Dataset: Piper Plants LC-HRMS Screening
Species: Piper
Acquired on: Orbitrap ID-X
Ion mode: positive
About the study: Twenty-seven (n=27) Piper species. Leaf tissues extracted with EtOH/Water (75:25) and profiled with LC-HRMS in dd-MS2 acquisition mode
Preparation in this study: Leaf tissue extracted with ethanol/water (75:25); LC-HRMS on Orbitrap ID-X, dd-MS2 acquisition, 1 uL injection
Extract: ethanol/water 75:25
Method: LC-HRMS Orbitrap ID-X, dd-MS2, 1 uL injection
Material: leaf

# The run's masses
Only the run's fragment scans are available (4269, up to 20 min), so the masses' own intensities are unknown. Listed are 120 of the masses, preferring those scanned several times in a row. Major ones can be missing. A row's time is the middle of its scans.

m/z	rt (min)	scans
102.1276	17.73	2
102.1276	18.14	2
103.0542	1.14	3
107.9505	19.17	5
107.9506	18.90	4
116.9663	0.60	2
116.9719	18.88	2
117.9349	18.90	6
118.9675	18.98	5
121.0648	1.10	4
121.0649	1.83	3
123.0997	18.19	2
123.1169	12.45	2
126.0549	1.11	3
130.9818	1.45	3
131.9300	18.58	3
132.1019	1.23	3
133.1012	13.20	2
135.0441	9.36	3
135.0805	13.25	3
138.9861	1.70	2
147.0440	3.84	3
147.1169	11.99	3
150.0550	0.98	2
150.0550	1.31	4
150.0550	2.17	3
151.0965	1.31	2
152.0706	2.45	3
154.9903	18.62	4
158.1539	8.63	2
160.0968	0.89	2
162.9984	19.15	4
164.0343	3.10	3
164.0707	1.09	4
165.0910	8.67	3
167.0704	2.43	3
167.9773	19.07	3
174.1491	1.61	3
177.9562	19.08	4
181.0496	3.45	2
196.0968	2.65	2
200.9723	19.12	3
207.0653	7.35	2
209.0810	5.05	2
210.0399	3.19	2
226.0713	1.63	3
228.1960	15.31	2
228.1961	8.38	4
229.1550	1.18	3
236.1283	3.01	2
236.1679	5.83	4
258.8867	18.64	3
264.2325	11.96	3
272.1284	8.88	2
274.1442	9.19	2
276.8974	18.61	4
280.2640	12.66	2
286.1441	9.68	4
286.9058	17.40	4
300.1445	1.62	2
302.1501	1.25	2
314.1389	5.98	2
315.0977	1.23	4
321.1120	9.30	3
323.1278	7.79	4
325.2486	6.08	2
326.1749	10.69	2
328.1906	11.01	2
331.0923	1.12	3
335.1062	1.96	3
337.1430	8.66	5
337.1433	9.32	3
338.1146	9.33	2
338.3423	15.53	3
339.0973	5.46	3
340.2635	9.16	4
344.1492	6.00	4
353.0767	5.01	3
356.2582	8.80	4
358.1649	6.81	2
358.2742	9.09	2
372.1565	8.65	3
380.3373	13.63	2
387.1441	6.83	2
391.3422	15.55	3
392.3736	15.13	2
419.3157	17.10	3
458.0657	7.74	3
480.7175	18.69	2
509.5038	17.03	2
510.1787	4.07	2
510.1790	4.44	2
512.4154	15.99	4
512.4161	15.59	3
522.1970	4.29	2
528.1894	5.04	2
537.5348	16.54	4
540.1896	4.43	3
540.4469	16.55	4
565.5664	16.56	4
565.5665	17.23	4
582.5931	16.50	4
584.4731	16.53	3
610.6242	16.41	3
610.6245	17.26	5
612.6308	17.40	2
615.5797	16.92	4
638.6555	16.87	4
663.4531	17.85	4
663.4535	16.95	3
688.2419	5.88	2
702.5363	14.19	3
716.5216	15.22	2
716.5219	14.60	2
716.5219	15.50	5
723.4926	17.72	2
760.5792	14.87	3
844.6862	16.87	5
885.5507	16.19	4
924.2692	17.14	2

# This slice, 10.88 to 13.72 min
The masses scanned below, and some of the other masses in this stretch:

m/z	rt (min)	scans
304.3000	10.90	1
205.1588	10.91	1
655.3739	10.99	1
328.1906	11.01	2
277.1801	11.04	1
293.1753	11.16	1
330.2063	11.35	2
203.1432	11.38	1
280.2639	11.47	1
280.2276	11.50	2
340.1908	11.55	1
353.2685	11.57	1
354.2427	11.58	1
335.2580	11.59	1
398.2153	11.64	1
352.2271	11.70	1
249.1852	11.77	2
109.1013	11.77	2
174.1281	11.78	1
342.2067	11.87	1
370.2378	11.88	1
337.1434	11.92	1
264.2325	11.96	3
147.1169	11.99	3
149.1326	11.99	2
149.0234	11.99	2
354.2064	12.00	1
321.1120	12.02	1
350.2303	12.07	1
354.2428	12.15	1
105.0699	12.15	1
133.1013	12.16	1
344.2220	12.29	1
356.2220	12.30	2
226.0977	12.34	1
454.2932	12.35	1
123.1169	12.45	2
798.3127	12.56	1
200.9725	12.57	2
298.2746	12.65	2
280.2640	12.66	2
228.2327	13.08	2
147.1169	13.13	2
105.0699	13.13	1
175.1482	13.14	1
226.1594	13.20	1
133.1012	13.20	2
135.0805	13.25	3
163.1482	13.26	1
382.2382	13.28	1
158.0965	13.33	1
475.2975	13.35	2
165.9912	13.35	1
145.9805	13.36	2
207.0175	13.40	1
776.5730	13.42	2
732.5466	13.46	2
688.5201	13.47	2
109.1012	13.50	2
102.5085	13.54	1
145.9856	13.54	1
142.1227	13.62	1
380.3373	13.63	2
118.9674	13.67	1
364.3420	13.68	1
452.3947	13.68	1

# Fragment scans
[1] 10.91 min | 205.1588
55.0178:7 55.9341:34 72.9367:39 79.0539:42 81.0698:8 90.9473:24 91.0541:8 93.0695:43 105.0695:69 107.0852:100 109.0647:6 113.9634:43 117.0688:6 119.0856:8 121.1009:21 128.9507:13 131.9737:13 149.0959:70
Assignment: Composition C14H21O+; not identified further.
Peaks:
  55.0178 C3H3O+
  79.0539 C6H7+
  81.0698 C6H9+
  91.0541 C7H7+
  93.0695 C7H9+
  105.0695 C8H9+
  107.0852 C8H11+ loss of C6H10O
  109.0647 C7H9O+ loss of C7H12
  117.0688 C9H9+ loss of C5H12O
  119.0856 C9H11+ loss of C5H10O
  121.1009 C9H13+ loss of C5H8O
  149.0959 C10H13O+ loss of C4H8

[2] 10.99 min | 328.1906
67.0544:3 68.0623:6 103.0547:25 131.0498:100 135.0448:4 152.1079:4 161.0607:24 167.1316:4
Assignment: Composition C20H26NO3+; not identified further. This scan alone may not settle the call.
Peaks:
  103.0547 C8H7+
  131.0498 C9H7O+

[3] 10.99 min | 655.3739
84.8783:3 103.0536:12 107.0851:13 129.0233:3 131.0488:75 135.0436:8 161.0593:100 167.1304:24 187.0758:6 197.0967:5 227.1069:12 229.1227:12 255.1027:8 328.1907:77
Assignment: Composition C40H51N2O6+; not identified further.
Peaks:
  103.0536 C8H7+
  107.0851 C8H11+
  131.0488 C9H7O+
  135.0436 C8H7O2+
  161.0593 C10H9O2+
  187.0758 C12H11O2+
  197.0967 C14H13O+
  227.1069 C15H15O2+
  229.1227 C15H17O2+
  328.1907 C20H26NO3+

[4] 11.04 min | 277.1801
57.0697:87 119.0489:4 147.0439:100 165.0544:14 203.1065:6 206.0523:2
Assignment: Composition C17H25O3+; not identified further.
Peaks:
  57.0697 C4H9+
  147.0439 C9H7O2+
  165.0544 C9H9O3+
  203.1065 C13H15O2+ loss of C4H10O

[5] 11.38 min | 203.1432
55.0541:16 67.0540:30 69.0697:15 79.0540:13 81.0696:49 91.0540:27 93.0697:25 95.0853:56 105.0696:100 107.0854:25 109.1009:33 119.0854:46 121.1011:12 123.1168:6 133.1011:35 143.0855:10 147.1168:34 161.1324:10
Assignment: Composition C14H19O+; not identified further.
Peaks:
  55.0541 C4H7+
  67.0540 C5H7+
  69.0697 C5H9+
  79.0540 C6H7+
  81.0696 C6H9+
  91.0540 C7H7+
  93.0697 C7H9+
  95.0853 C7H11+
  105.0696 C8H9+ loss of C6H10O
  107.0854 C8H11+ loss of C6H8O
  109.1009 C8H13+ loss of C6H6O
  119.0854 C9H11+ loss of C5H8O
  121.1011 C9H13+ loss of C5H6O
  123.1168 C9H15+ loss of C5H4O
  133.1011 C10H13+ loss of C4H6O
  143.0855 C11H11+ loss of C3H8O
  147.1168 C11H15+ loss of C3H4O
  161.1324 C12H17+ loss of C2H2O

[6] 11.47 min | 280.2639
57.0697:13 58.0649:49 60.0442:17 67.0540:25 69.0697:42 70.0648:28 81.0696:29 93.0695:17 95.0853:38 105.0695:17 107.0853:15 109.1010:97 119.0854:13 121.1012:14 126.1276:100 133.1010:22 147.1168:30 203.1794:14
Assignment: Best ion formula, uncertain: C18H34NO+.
Peaks:
  57.0697 C4H9+
  58.0649 C3H8N+
  60.0442 C2H6NO+
  67.0540 C5H7+
  69.0697 C5H9+
  70.0648 C4H8N+
  81.0696 C6H9+
  93.0695 C7H9+
  95.0853 C7H11+
  105.0695 C8H9+
  107.0853 C8H11+
  109.1010 C8H13+
  119.0854 C9H11+
  121.1012 C9H13+
  126.1276 C8H16N+
  133.1010 C10H13+
  147.1168 C11H15+
  203.1794 C15H23+

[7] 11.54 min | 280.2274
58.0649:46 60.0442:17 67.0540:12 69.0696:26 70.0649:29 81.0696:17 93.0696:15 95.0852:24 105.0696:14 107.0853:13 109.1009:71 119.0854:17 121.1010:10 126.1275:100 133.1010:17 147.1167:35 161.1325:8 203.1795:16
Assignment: Best ion formula, uncertain: C17H30NO2+.
Peaks:
  58.0649 C3H8N+
  60.0442 C2H6NO+
  67.0540 C5H7+
  69.0696 C5H9+
  70.0649 C4H8N+
  81.0696 C6H9+
  93.0696 C7H9+
  95.0852 C7H11+
  105.0696 C8H9+
  107.0853 C8H11+
  109.1009 C8H13+
  119.0854 C9H11+
  121.1010 C9H13+
  126.1275 C8H16N+
  133.1010 C10H13+
  147.1167 C11H15+
  161.1325 C12H17+
  203.1795 C15H23+ loss of C2H7NO2

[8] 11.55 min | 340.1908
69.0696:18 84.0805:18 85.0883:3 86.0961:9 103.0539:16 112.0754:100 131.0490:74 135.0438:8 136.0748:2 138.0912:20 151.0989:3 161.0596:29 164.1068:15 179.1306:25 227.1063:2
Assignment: Composition C21H26NO3+; not identified further.
Peaks:
  69.0696 C5H9+
  84.0805 C5H10N+
  86.0961 C5H12N+
  103.0539 C8H7+
  112.0754 C6H10NO+
  131.0490 C9H7O+
  135.0438 C8H7O2+
  138.0912 C8H12NO+
  161.0596 C10H9O2+
  164.1068 C10H14NO+
  179.1306 C11H17NO+•

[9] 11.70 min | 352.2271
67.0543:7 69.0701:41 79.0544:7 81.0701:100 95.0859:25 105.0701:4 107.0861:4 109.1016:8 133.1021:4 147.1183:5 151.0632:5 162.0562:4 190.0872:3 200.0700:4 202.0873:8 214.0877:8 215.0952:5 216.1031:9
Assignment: Best ion formula, uncertain: C23H30NO2+.
Peaks:
  67.0543 C5H7+
  69.0701 C5H9+
  79.0544 C6H7+
  81.0701 C6H9+
  95.0859 C7H11+
  109.1016 C8H13+
  200.0700 C12H10NO2+

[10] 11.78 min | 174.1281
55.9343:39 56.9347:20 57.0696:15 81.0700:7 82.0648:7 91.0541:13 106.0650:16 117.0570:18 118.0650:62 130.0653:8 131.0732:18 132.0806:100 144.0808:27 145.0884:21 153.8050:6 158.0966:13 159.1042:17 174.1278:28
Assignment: Ion C12H16N+, likely [M+H]+ of C12H15N; structure open.
Candidates for C12H15N [M+H]+, with the chance of each:
  2,2,4-Trimethyl-1,2-dihydroquinoline, CC1=CC(C)(C)Nc2ccccc21 (0.45)
  2,2,3-trimethyl-1H-quinoline, CC1=Cc2ccccc2NC1(C)C (0.06)
  not listed (0.49)
Peaks:
  57.0696 C4H9+
  81.0700 C6H9+ loss of C6H7N
  82.0648 C5H8N+ loss of C7H8
  91.0541 C7H7+ loss of C5H9N
  106.0650 C7H8N+ loss of C5H8
  117.0570 C8H7N+•
  118.0650 C8H8N+ loss of C4H8
  130.0653 C9H8N+ loss of C3H8
  131.0732 C9H9N+•
  132.0806 C9H10N+ loss of C3H6
  144.0808 C10H10N+ loss of C2H6
  145.0884 C10H11N+•
  158.0966 C11H12N+ loss of CH4
  159.1042 C11H13N+•
  174.1278 C12H16N+ (precursor)

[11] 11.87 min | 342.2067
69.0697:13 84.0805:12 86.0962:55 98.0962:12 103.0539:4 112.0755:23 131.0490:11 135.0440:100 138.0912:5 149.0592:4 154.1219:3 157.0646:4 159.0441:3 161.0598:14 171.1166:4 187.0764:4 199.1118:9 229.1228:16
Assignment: C21H27NO3, seen as [M+H]+. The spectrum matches Pipernonaline, O=C(C=CCCCCC=Cc1ccc2c(c1)OCO2)N1CCCCC1 (MSI level 2). Belongs to Organoheterocyclic compounds > Benzodioxoles.
Peaks:
  69.0697 C5H9+
  84.0805 C5H10N+ tetrahydropyridinium (piperidine type)
  86.0962 C5H12N+
  98.0962 C6H12N+
  112.0755 C6H10NO+
  131.0490 C9H7O+
  135.0440 C8H7O2+
  138.0912 C8H12NO+
  149.0592 C9H9O2+
  154.1219 C9H16NO+
  157.0646 C11H9O+
  159.0441 C10H7O2+
  161.0598 C10H9O2+
  171.1166 C13H15+
  199.1118 C14H15O+
  229.1228 C15H17O2+

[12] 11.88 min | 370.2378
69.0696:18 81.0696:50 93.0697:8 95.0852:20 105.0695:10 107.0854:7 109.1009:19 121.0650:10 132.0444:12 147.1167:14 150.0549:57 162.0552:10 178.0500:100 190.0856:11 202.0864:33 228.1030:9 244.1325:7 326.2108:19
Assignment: Best ion formula, uncertain: C23H32NO3+.
Peaks:
  69.0696 C5H9+
  81.0696 C6H9+
  93.0697 C7H9+
  95.0852 C7H11+
  105.0695 C8H9+
  107.0854 C8H11+
  109.1009 C8H13+
  121.0650 C8H9O+
  132.0444 C8H6NO+
  147.1167 C11H15+
  150.0549 C8H8NO2+
  162.0552 C9H8NO2+
  178.0500 C9H8NO3+
  190.0856 C11H12NO2+
  202.0864 C12H12NO2+
  244.1325 C15H18NO2+
  326.2108 C21H28NO2+ loss of C2H4O

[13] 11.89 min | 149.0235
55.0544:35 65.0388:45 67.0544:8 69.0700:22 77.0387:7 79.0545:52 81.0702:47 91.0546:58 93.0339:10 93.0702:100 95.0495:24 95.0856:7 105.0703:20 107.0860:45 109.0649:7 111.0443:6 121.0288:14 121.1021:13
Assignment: Best ion formula, uncertain: C8H5O3+. Some main peaks are unassigned, so the spectrum may be mixed.

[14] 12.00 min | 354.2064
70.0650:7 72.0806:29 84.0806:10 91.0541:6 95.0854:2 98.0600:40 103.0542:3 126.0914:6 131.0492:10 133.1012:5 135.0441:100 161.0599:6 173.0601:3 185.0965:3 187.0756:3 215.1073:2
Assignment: Composition C22H28NO3+; not identified further. Class: Benzodioxoles.
Peaks:
  70.0650 C4H8N+
  72.0806 C4H10N+
  84.0806 C5H10N+
  91.0541 C7H7+
  98.0600 C5H8NO+
  126.0914 C7H12NO+
  131.0492 C9H7O+
  133.1012 C10H13+
  135.0441 C8H7O2+
  161.0599 C10H9O2+

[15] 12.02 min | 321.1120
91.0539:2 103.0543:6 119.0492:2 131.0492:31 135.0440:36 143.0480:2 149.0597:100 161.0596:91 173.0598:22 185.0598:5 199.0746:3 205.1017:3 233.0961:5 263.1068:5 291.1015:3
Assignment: Composition C20H17O4+; not identified further.
Peaks:
  103.0543 C8H7+
  131.0492 C9H7O+
  135.0440 C8H7O2+
  149.0597 C9H9O2+
  161.0596 C10H9O2+
  173.0598 C11H9O2+
  185.0598 C12H9O2+
  233.0961 C17H13O+ loss of C3H4O3
  263.1068 C18H15O2+ loss of C2H2O2

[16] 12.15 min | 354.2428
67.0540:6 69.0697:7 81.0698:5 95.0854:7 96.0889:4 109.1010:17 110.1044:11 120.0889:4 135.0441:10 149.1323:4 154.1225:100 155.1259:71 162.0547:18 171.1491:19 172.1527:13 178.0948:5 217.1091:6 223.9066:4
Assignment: Small ions: 154.1225 C9H16NO+, 109.1010 C8H13+, 95.0854 C7H11+, 81.0698 C6H9+, 69.0697 C5H9+, 67.0540 C5H7+. Formula: undetermined. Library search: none.

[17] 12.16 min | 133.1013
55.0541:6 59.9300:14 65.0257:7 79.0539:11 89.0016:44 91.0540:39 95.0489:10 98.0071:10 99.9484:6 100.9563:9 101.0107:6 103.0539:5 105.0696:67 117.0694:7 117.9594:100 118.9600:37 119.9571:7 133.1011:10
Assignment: Composition C10H13+; not identified further. Some main peaks are unassigned, so the spectrum may be mixed.

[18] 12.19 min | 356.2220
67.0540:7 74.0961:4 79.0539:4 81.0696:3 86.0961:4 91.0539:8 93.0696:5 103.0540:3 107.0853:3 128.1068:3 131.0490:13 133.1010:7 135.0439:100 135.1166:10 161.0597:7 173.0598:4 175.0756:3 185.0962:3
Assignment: Composition C22H30NO3+; not identified further. Class: Benzodioxoles.
Peaks:
  67.0540 C5H7+
  74.0961 C4H12N+
  79.0539 C6H7+
  91.0539 C7H7+
  93.0696 C7H9+
  131.0490 C9H7O+
  133.1010 C10H13+
  135.0439 C8H7O2+
  135.1166 C10H15+
  161.0597 C10H9O2+

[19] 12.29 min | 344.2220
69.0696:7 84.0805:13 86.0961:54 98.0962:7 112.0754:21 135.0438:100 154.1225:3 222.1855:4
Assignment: [M+H]+, C21H29NO3, O=C(CCCCCCC=Cc1ccc2c(c1)OCO2)N1CCCCC1, Piperolein B [level 2].
Peaks:
  69.0696 C5H9+
  84.0805 C5H10N+ tetrahydropyridinium (piperidine type)
  86.0961 C5H12N+
  98.0962 C6H12N+
  112.0754 C6H10NO+
  135.0438 C8H7O2+
  154.1225 C9H16NO+
  222.1855 C14H24NO+

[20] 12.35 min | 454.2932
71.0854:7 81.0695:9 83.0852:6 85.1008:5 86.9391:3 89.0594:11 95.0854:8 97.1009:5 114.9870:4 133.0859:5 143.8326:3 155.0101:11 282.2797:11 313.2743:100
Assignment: [M+H]+ of LPE 16:0, C21H44NO7P (rule-based lipid annotation). The spectrum gives chain length, not branching or attachment site.
Peaks:
  71.0854 C5H11+
  81.0695 C6H9+
  83.0852 C6H11+
  85.1008 C6H13+
  89.0594 C4H9O2+
  95.0854 C7H11+
  97.1009 C7H13+
  133.0859 C6H13O3+
  155.0101 C3H8O5P+
  282.2797 C18H36NO+
  313.2743 C19H37O3+

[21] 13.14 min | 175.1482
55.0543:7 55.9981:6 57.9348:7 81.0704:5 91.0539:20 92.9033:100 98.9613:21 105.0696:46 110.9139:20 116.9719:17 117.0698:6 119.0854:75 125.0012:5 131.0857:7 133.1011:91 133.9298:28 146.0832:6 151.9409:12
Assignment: Composition C13H19+; not identified further.
Peaks:
  55.0543 C4H7+
  81.0704 C6H9+ loss of C7H10
  91.0539 C7H7+ loss of C6H12
  105.0696 C8H9+ loss of C5H10
  117.0698 C9H9+ loss of C4H10
  119.0854 C9H11+ loss of C4H8
  131.0857 C10H11+ loss of C3H8
  133.1011 C10H13+ loss of C3H6

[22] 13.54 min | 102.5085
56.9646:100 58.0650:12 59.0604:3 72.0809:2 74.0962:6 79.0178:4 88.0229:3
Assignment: Formula: undetermined. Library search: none.

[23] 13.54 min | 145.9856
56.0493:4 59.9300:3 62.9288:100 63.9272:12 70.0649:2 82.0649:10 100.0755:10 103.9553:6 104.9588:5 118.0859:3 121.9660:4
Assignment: Reads as inorganic or metal-containing ion.

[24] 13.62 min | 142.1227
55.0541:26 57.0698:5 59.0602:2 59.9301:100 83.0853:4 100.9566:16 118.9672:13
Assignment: Best ion formula, uncertain: C8H16NO+. This spectrum alone may not be enough to confirm it. Some main peaks are unassigned, so the spectrum may be mixed.

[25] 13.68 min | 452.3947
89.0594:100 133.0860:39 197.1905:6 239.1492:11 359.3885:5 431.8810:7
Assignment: Tentatively CCCCCCCCCCCCCCOCCOCCOCCOCCOCCO or a related isomer (C24H50O6, [M+NH4]+). Class: Organooxygen compounds.
Candidates for C24H50O6 [M+NH4]+, with the chance of each:
  CCCCCCCCCCCCCCOCCOCCOCCOCCOCCO (0.42)
  not listed (0.58)
Peaks:
  197.1905 C13H25O+
  239.1492 C10H23O6+

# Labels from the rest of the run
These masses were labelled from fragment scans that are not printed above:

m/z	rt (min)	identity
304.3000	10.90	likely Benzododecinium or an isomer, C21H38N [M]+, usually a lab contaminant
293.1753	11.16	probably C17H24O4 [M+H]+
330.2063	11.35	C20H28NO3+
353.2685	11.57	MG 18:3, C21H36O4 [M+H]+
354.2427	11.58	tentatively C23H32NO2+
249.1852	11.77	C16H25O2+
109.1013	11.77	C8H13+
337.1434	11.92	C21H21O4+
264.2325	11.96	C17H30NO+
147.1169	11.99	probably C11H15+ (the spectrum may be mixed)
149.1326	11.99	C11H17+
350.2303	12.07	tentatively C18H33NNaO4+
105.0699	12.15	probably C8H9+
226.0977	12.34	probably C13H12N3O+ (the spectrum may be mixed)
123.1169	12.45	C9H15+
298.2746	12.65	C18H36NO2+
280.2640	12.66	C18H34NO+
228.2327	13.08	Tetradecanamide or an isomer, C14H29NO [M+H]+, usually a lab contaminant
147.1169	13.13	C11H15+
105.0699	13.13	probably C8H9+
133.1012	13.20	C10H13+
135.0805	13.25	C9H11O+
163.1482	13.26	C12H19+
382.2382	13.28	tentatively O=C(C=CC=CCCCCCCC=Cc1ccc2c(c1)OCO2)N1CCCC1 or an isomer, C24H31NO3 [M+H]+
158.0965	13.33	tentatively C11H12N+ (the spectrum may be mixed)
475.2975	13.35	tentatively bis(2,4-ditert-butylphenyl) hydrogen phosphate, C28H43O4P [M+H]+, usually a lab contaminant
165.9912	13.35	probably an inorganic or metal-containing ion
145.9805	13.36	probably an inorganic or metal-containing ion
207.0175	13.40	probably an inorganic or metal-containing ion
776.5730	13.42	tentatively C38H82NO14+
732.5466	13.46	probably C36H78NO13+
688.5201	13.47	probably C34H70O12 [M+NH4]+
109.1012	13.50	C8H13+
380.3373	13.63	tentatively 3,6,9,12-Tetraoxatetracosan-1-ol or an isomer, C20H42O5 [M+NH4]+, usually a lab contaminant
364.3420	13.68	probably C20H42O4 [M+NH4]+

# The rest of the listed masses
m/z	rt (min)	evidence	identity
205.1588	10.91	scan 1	C14H21O+
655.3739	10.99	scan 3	C40H51N2O6+
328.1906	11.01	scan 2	probably C20H26NO3+
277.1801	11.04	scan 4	C17H25O3+
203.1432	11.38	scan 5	C14H19O+
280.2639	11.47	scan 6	tentatively C18H34NO+
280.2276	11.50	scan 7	tentatively C17H30NO2+
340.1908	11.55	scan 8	C21H26NO3+
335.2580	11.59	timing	probably [M+H-H2O]+ of the molecule that gives 353.2685 (MG 18:3)
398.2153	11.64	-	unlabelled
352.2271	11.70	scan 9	tentatively C23H30NO2+
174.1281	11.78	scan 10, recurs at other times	probably C12H15N [M+H]+ (perhaps background, or a peak's tail)
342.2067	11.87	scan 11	putatively Pipernonaline, C21H27NO3 [M+H]+
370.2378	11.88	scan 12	tentatively C23H32NO3+
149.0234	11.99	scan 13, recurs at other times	tentatively C8H5O3+ (the spectrum may be mixed) (perhaps background, or a peak's tail)
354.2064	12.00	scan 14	C22H28NO3+
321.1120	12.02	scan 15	C20H17O4+
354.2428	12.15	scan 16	unlabelled
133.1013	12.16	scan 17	probably C10H13+ (the spectrum may be mixed)
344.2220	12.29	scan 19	putatively Piperolein B, C21H29NO3 [M+H]+
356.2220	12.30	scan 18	C22H30NO3+
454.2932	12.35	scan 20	LPE 16:0, C21H44NO7P [M+H]+
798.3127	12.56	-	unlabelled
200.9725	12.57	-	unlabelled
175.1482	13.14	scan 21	C13H19+
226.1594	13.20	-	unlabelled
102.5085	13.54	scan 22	unlabelled
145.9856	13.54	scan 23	probably an inorganic or metal-containing ion
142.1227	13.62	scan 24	tentatively C8H16NO+ (the spectrum may be mixed)
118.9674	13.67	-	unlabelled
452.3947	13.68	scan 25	tentatively CCCCCCCCCCCCCCOCCOCCOCCOCCOCCO or an isomer, C24H50O6 [M+NH4]+, usually a lab contaminant

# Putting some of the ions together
- At 11.57 min, 2 masses probably come from one molecule, MG 18:3 (C21H36O4): 353.2685 [M+H]+ and 335.2580 [M+H-H2O]+.